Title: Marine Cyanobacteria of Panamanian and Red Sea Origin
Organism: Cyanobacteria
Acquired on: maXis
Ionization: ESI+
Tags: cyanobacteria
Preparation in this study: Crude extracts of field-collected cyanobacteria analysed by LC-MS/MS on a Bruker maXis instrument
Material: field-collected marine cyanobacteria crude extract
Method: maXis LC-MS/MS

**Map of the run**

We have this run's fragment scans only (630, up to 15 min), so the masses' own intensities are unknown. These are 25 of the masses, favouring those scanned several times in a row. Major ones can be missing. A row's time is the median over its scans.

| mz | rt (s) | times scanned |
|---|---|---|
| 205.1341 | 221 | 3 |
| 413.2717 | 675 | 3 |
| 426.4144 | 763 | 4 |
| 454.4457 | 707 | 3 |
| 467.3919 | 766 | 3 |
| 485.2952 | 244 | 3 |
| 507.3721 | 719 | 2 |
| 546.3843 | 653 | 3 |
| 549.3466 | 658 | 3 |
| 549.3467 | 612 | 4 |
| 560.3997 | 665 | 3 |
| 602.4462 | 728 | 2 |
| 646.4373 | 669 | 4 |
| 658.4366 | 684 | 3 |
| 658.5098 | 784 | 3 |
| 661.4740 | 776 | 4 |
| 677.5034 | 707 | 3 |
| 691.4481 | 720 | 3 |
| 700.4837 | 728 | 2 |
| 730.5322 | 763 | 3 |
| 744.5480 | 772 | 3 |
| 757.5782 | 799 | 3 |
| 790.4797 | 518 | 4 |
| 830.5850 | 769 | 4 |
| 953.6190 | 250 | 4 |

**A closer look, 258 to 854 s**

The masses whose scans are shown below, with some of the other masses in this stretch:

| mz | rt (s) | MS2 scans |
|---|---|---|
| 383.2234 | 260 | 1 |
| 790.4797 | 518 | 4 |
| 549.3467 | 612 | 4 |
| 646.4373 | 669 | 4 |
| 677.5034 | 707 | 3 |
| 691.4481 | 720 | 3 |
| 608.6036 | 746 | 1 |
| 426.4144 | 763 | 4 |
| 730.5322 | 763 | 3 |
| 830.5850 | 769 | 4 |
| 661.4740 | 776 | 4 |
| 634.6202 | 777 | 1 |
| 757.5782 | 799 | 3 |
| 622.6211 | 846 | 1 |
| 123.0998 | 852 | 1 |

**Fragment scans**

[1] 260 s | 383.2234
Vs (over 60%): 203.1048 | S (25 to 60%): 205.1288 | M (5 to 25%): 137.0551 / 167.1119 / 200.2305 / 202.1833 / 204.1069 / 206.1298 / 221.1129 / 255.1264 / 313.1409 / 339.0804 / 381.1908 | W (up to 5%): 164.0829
Tentative composition C22H32NaO4+. This scan alone may not settle the call. Confidence 0.84.
Annotated peaks: 221.1129: C11H18NaO3+ loss of C11H14O; 313.1409: C17H22NaO4+ loss of C5H10

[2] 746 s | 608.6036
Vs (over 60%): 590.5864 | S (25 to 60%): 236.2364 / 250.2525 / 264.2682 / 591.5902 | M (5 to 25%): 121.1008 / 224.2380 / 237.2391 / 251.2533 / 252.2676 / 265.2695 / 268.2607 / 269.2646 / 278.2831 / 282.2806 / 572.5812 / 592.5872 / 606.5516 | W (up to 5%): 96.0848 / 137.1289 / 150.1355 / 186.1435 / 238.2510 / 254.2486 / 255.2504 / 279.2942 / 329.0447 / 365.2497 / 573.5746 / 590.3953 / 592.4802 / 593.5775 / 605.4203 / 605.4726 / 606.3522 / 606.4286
C39H78NO3+; most likely C39H77NO3 as [M+H]+. No structure assigned. Confidence 0.87.
Annotated peaks: 121.1008: C9H13+; 224.2380: C15H30N+; 236.2364: C16H30N+; 238.2510: C16H32N+; 250.2525: C17H32N+; 252.2676: C17H34N+; 254.2486: C16H32NO+; 264.2682: C18H34N+; 268.2607: C17H34NO+; 278.2831: C19H36N+; 282.2806: C18H36NO+; 572.5812: C39H74NO+ loss of 2 H2O; 590.5864: C39H76NO2+ loss of H2O

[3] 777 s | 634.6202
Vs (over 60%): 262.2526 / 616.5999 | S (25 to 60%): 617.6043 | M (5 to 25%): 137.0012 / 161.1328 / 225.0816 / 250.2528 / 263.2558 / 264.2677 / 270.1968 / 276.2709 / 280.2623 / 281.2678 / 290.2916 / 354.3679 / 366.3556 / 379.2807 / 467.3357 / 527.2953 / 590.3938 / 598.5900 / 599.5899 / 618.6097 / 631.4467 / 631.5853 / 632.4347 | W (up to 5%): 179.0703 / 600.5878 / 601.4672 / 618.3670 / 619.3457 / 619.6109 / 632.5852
A weak lead: Cer 41:2;O2, C41H79NO3, [M+H]+. Confidence 0.61.
Annotated peaks: 161.1328: C12H17+; 250.2528: C17H32N+; 262.2526: C18H32N+; 264.2677: C18H34N+; 276.2709: C19H34N+; 280.2623: C18H34NO+; 598.5900: C41H76NO+ loss of 2 H2O; 616.5999: C41H78NO2+ loss of H2O

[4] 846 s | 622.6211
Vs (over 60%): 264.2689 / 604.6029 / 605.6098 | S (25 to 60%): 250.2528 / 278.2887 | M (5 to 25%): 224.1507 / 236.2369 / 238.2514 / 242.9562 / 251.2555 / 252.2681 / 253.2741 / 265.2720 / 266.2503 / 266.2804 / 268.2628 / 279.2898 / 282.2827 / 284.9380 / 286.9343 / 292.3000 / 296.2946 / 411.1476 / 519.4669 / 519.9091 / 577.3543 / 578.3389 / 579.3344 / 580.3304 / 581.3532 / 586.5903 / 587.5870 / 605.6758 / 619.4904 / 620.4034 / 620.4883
A weak lead: Cer 40:1;O2, C40H79NO3, [M+H]+. Confidence 0.59.
Annotated peaks: 236.2369: C16H30N+; 238.2514: C16H32N+; 250.2528: C17H32N+; 252.2681: C17H34N+; 264.2689: C18H34N+; 266.2503: C17H32NO+; 268.2628: C17H34NO+; 292.3000: C20H38N+; 296.2946: C19H38NO+; 586.5903: C40H76NO+ loss of 2 H2O; 604.6029: C40H78NO2+ loss of H2O

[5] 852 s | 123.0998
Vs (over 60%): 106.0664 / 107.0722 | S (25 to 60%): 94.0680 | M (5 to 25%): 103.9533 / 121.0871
C8H12N+; most likely C8H11N as [M+H]+. No structure assigned. The selected precursor is its M+1 isotope peak. Confidence 0.71.

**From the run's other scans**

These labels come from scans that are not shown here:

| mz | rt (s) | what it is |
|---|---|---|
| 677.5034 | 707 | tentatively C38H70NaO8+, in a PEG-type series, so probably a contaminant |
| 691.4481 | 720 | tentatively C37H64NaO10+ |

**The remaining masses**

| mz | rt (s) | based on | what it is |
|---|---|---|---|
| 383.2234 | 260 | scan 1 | tentatively C22H32NaO4+ |
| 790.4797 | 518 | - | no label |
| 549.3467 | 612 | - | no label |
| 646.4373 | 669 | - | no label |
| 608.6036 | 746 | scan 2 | probably C39H77NO3 [M+H]+ |
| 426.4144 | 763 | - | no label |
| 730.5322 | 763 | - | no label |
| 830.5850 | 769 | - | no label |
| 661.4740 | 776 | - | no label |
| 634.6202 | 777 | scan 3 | tentatively Cer 41:2;O2, C41H79NO3 [M+H]+ |
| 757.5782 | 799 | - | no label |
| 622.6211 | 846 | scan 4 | tentatively Cer 40:1;O2, C40H79NO3 [M+H]+ |
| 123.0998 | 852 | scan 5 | perhaps an isotope peak of C8H12N+ |